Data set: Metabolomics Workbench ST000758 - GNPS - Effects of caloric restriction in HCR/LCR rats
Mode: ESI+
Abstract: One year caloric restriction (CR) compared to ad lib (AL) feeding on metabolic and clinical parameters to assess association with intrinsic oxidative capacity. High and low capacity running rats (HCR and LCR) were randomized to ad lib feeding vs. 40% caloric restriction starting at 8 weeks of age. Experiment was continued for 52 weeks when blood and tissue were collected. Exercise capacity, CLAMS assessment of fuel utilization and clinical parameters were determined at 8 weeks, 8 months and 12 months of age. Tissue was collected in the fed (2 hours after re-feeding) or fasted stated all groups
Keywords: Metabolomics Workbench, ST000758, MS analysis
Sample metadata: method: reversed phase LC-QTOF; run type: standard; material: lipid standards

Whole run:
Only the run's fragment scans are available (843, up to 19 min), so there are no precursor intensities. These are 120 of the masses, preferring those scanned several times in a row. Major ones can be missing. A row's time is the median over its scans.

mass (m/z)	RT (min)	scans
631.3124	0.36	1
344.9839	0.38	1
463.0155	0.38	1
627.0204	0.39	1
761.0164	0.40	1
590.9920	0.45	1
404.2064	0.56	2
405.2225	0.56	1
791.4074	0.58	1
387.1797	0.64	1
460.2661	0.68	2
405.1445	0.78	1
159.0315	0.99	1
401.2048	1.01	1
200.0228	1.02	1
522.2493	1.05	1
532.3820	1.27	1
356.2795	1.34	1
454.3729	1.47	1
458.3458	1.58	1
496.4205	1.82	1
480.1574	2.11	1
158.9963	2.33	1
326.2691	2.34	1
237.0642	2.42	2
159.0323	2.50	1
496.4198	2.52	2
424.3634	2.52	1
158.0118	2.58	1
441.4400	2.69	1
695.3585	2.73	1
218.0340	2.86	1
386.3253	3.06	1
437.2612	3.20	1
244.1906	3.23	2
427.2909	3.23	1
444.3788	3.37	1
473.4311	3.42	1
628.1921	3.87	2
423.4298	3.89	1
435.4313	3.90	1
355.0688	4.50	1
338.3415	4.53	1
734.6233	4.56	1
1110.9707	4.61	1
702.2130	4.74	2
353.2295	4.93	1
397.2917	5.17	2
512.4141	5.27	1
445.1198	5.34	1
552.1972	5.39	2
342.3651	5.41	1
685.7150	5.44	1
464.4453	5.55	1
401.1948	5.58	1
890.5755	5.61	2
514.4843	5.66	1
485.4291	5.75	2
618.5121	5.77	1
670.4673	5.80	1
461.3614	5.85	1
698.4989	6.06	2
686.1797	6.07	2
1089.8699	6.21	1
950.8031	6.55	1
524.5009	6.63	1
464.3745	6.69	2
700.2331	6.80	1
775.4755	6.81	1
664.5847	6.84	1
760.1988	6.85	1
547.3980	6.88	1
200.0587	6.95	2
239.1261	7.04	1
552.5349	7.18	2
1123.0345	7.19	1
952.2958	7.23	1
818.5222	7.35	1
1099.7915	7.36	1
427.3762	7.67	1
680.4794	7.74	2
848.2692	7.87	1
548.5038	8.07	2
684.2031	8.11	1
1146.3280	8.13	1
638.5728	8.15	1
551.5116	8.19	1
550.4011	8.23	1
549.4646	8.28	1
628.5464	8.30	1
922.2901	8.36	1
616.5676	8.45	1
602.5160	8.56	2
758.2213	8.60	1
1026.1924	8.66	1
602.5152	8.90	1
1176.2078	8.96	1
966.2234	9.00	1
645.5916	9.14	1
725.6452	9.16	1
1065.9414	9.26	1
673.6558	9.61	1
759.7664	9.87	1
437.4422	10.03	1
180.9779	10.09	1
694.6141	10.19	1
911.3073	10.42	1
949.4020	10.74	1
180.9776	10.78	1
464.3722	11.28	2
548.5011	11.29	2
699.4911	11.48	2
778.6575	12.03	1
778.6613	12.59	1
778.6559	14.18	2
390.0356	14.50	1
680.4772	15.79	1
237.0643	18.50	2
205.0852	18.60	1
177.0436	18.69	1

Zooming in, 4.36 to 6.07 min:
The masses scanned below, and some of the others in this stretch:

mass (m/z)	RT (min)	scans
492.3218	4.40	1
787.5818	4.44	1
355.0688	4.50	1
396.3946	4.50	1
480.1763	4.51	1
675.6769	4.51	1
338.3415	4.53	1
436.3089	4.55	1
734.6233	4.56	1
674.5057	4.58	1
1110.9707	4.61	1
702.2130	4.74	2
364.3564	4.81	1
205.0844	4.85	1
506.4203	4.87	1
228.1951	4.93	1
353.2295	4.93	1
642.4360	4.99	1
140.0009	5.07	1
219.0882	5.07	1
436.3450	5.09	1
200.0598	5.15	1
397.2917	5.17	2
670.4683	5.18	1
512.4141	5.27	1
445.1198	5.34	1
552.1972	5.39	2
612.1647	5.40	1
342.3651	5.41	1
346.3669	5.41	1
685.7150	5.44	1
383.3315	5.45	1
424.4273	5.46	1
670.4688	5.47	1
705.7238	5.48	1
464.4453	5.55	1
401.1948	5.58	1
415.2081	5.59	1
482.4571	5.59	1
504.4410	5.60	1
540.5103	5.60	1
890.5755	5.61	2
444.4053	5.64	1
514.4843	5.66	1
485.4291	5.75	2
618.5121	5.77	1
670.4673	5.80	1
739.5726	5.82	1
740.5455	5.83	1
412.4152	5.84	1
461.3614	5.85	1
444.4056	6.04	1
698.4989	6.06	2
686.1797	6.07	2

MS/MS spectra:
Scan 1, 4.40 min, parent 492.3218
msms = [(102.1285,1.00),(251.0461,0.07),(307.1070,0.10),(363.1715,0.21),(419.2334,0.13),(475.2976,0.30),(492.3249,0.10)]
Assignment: Formula candidates: C30H42N3O3+ 0.72. If C30H42N3O3+: assigned product ions: 475.2976 C30H39N2O3+, 419.2334 C26H31N2O3+, 363.1715 C22H23N2O3+, 307.1070 C18H15N2O3+, 102.1285 C6H16N+. Neutral losses: NH3 to 475.2976.

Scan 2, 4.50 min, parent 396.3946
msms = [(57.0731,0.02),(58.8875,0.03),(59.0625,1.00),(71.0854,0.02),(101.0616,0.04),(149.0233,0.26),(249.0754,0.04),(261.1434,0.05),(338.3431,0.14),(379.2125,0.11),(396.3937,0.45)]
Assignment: Best ion formula, uncertain: C24H50N3O+. Another ion of the same compound would help confirm this. Much of the strong signal is not assigned to this ion.

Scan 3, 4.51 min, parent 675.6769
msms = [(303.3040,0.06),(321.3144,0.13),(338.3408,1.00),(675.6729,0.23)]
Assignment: The ion is C44H87N2O2+. Estimated probability 0.98.
Assigned peaks:
303.3040: C22H39+
321.3144: C22H41O+
338.3408: C22H44NO+
675.6729: C44H87N2O2+ (precursor)

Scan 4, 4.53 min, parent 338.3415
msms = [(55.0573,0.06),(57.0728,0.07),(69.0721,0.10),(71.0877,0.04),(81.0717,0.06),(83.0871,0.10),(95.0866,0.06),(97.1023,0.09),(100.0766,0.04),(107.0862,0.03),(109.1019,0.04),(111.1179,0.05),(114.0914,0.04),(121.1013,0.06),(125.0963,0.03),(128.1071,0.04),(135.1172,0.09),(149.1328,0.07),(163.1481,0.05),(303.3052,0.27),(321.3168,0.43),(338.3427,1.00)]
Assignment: The ion is C22H44NO+. Estimated probability 1.00.
Assigned peaks:
95.0866: C7H11+
100.0766: C5H10NO+
107.0862: C8H11+
109.1019: C8H13+
114.0914: C6H12NO+
121.1013: C9H13+
125.0963: C8H13O+
128.1071: C7H14NO+
135.1172: C10H15+
149.1328: C11H17+
163.1481: C12H19+
303.3052: C22H39+ loss of H2O + NH3
321.3168: C22H41O+ loss of NH3
338.3427: C22H44NO+ (precursor)

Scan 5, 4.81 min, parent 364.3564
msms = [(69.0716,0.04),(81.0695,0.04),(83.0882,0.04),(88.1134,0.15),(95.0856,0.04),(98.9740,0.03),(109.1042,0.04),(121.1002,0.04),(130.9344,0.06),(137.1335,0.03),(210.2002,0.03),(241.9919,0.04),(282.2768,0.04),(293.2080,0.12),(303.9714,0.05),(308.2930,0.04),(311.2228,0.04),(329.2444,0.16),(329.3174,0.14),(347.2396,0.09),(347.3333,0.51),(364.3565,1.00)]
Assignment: By mass alone: 137.1335 C10H17+, 95.0856 C7H11+, 81.0695 C6H9+.

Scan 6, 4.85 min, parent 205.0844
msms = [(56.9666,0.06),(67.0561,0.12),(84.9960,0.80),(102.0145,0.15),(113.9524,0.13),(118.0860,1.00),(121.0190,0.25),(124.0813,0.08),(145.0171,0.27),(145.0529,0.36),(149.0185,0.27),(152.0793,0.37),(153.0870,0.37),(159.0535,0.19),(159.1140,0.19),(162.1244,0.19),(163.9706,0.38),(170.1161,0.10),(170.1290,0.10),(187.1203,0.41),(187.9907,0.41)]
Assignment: Best ion formula, uncertain: C12H13O3+. The call may need more than this one scan. Much of the strong signal is not assigned to this ion.

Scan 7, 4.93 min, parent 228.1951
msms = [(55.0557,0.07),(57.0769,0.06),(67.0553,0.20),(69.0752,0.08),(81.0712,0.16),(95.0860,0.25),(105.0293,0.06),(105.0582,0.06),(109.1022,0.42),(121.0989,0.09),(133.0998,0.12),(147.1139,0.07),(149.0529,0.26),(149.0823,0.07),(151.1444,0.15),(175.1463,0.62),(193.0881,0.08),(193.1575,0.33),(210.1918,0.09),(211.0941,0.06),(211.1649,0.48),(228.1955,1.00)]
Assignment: The ion is C13H26NO2+. This scan alone may not settle the call.

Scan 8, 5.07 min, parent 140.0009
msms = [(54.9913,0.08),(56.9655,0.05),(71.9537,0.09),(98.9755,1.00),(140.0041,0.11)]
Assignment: Likely inorganic or metal-containing ion. Estimated probability 0.80.

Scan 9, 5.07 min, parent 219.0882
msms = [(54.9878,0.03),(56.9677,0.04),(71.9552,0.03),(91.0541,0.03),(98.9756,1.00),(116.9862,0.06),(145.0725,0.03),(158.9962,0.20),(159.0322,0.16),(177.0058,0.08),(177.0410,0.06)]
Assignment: Likely metal adduct ion. Estimated probability 0.71.

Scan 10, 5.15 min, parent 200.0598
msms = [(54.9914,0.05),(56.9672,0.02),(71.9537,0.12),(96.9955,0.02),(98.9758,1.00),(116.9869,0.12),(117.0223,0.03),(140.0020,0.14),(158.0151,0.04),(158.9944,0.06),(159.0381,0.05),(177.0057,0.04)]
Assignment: Probably not a sample metabolite as such: calcium adduct ion, CaC7H14NO3+. Estimated probability 0.58.

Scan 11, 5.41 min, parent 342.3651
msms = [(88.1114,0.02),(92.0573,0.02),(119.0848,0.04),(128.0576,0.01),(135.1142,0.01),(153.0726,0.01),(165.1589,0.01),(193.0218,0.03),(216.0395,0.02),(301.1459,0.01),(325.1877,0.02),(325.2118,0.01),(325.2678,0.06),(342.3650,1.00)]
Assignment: By mass alone: 119.0848 C9H11+, 88.1114 C5H14N+.

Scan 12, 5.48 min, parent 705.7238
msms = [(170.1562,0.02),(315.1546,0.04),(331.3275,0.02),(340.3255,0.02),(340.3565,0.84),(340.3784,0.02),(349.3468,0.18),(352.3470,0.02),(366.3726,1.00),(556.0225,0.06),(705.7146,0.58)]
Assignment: Formula candidates: C46H93N2O2+ 0.49.

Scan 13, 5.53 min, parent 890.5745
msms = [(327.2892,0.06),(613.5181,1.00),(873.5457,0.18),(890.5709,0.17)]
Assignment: C46H85NO13P+; most likely C46H81O13P as [M+NH4]+. No structure assigned. Estimated probability 0.99. Likely class: Glycerophospholipids.
Assigned peaks:
327.2892: C20H39O3+
613.5181: C40H69O4+
873.5457: C46H82O13P+ loss of NH3
890.5709: C46H85NO13P+ (precursor)

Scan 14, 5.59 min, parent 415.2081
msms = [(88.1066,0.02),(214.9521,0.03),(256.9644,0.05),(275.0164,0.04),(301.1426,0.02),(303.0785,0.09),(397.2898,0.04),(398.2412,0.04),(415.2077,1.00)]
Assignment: Best ion formula, uncertain: C22H32NaO6+. This scan alone may not settle the call.

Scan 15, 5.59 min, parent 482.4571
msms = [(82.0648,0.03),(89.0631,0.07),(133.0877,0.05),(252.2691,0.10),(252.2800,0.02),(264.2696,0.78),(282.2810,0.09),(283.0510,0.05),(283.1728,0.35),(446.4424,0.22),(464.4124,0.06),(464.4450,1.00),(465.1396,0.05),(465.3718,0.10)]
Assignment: Level 3: Cer 18:1;O2/12:0 | C30H59NO3 | [M+H]+.
Assigned peaks:
252.2691: C17H34N+
264.2696: C18H34N+
282.2810: C18H36NO+
464.4450: C30H58NO2+ loss of H2O

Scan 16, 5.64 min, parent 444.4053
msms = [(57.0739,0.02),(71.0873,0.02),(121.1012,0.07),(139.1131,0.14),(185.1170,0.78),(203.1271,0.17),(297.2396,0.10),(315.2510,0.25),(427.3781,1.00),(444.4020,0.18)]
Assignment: C26H54NO4+; most likely C26H50O4 as [M+NH4]+. No structure assigned. Estimated probability 1.00. Likely class: Fatty Acyls.
Assigned peaks:
121.1012: C9H13+
185.1170: C10H17O3+
203.1271: C10H19O4+
427.3781: C26H51O4+ loss of NH3
444.4020: C26H54NO4+ (precursor)

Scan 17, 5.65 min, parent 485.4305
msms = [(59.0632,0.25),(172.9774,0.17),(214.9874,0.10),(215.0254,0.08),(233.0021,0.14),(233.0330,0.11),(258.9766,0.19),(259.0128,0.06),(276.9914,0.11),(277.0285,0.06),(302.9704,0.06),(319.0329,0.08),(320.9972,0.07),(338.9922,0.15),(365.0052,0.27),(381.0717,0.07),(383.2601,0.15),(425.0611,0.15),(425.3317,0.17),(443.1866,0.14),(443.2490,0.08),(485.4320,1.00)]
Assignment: The ion is C28H57N2O4+. Another ion of the same compound would help confirm this.

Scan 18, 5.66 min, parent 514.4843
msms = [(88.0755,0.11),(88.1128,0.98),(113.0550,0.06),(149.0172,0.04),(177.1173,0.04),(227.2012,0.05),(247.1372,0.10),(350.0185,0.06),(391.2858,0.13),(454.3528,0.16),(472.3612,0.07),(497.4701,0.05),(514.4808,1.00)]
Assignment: Formula candidates: C31H64NO4+ 0.64. By mass alone: 88.1128 C5H14N+, 88.0755 C4H10NO+.

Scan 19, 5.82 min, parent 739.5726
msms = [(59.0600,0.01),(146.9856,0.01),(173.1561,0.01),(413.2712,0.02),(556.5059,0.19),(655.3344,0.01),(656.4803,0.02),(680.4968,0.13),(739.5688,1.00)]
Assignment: C40H81N2NaO6P+; most likely C40H81N2O6P as [M+Na]+. No structure assigned. Estimated probability 0.95. Likely class: Sphingolipids.
Assigned peaks:
680.4968: C37H72NNaO6P+ loss of C3H9N
739.5688: C40H81N2NaO6P+ (precursor)

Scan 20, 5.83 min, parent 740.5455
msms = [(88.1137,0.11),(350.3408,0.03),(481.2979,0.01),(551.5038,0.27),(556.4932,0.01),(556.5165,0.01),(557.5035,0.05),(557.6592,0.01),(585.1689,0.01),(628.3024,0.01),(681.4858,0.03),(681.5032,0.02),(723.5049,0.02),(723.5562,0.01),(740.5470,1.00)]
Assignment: Best ion formula, uncertain: C38H79NO10P+. Estimated probability 0.55.
Assigned peaks:
350.3408: C23H44NO+
551.5038: C35H67O4+
557.5035: C34H70O3P+
681.5032: C36H74O9P+ loss of C2H5NO
740.5470: C38H79NO10P+ (precursor)

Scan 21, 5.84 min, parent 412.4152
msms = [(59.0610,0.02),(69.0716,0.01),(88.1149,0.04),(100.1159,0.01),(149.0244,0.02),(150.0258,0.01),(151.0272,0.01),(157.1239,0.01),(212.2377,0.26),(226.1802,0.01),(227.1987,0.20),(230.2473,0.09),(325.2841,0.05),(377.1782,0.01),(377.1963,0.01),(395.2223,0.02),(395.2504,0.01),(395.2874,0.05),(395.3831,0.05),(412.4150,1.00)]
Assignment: Best ion formula, uncertain: C26H54NO2+. This scan alone may not settle the call.

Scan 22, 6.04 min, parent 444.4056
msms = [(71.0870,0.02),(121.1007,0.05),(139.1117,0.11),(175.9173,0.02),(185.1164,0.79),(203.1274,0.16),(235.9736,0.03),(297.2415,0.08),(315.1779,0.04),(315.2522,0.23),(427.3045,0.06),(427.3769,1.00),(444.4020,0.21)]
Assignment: The ion is C26H54NO4+. Estimated probability 1.00. Likely class: Fatty Acyls.
Assigned peaks:
121.1007: C9H13+
139.1117: C9H15O+
185.1164: C10H17O3+
203.1274: C10H19O4+
315.2522: C18H35O4+
427.3769: C26H51O4+ loss of NH3
444.4020: C26H54NO4+ (precursor)

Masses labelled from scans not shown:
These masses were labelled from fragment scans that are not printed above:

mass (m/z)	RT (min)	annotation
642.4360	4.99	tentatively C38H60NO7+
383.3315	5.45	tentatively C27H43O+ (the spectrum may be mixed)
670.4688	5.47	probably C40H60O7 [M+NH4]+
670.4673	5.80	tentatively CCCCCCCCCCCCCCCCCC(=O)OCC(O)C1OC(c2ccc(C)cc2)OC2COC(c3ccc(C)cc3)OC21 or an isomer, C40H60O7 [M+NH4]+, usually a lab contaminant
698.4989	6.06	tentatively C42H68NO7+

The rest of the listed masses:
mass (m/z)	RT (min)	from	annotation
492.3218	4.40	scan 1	unlabelled
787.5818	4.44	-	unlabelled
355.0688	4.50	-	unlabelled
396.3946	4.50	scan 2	tentatively C24H50N3O+ (the spectrum may be mixed)
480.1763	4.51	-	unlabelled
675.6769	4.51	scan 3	C44H87N2O2+
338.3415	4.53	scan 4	C22H44NO+
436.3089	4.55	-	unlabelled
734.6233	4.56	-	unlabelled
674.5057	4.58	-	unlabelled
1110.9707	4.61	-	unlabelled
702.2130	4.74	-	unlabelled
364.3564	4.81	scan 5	unlabelled
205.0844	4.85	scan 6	tentatively C12H13O3+ (the spectrum may be mixed)
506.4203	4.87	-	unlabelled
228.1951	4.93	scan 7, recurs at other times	probably C13H26NO2+ (perhaps background, or a peak's tail)
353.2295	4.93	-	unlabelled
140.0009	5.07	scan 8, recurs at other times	probably an inorganic or metal-containing ion (perhaps background, or a peak's tail)
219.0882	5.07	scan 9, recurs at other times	probably a metal adduct ion (perhaps background, or a peak's tail)
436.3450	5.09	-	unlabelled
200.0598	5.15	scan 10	probably a calcium adduct ion
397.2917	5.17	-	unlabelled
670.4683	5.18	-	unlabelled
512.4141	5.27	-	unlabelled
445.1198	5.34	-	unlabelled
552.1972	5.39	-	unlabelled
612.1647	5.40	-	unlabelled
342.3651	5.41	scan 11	unlabelled
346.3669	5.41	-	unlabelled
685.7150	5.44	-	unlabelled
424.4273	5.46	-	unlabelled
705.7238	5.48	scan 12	unlabelled
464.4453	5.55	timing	probably [M+H-H2O]+ of the molecule that gives 482.4571 (Cer 18:1;O2/12:0)
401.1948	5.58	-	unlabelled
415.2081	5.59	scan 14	tentatively C22H32NaO6+
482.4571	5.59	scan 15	Cer 18:1;O2/12:0, C30H59NO3 [M+H]+
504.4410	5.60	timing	probably [M+Na]+ of the molecule that gives 482.4571 (Cer 18:1;O2/12:0)
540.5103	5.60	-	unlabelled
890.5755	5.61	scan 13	probably C46H81O13P [M+NH4]+
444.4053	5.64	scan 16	probably C26H50O4 [M+NH4]+
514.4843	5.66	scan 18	unlabelled
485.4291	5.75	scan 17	probably C28H57N2O4+
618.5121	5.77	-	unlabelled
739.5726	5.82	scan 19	probably C40H81N2O6P [M+Na]+
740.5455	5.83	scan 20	tentatively C38H79NO10P+
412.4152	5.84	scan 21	tentatively C26H54NO2+
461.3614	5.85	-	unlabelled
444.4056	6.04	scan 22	C26H54NO4+
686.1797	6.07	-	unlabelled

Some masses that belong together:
- At 5.59 min, 3 masses probably come from one molecule, Cer 18:1;O2/12:0 (C30H59NO3): 482.4571 [M+H]+, 504.4410 [M+Na]+ and 464.4453 [M+H-H2O]+.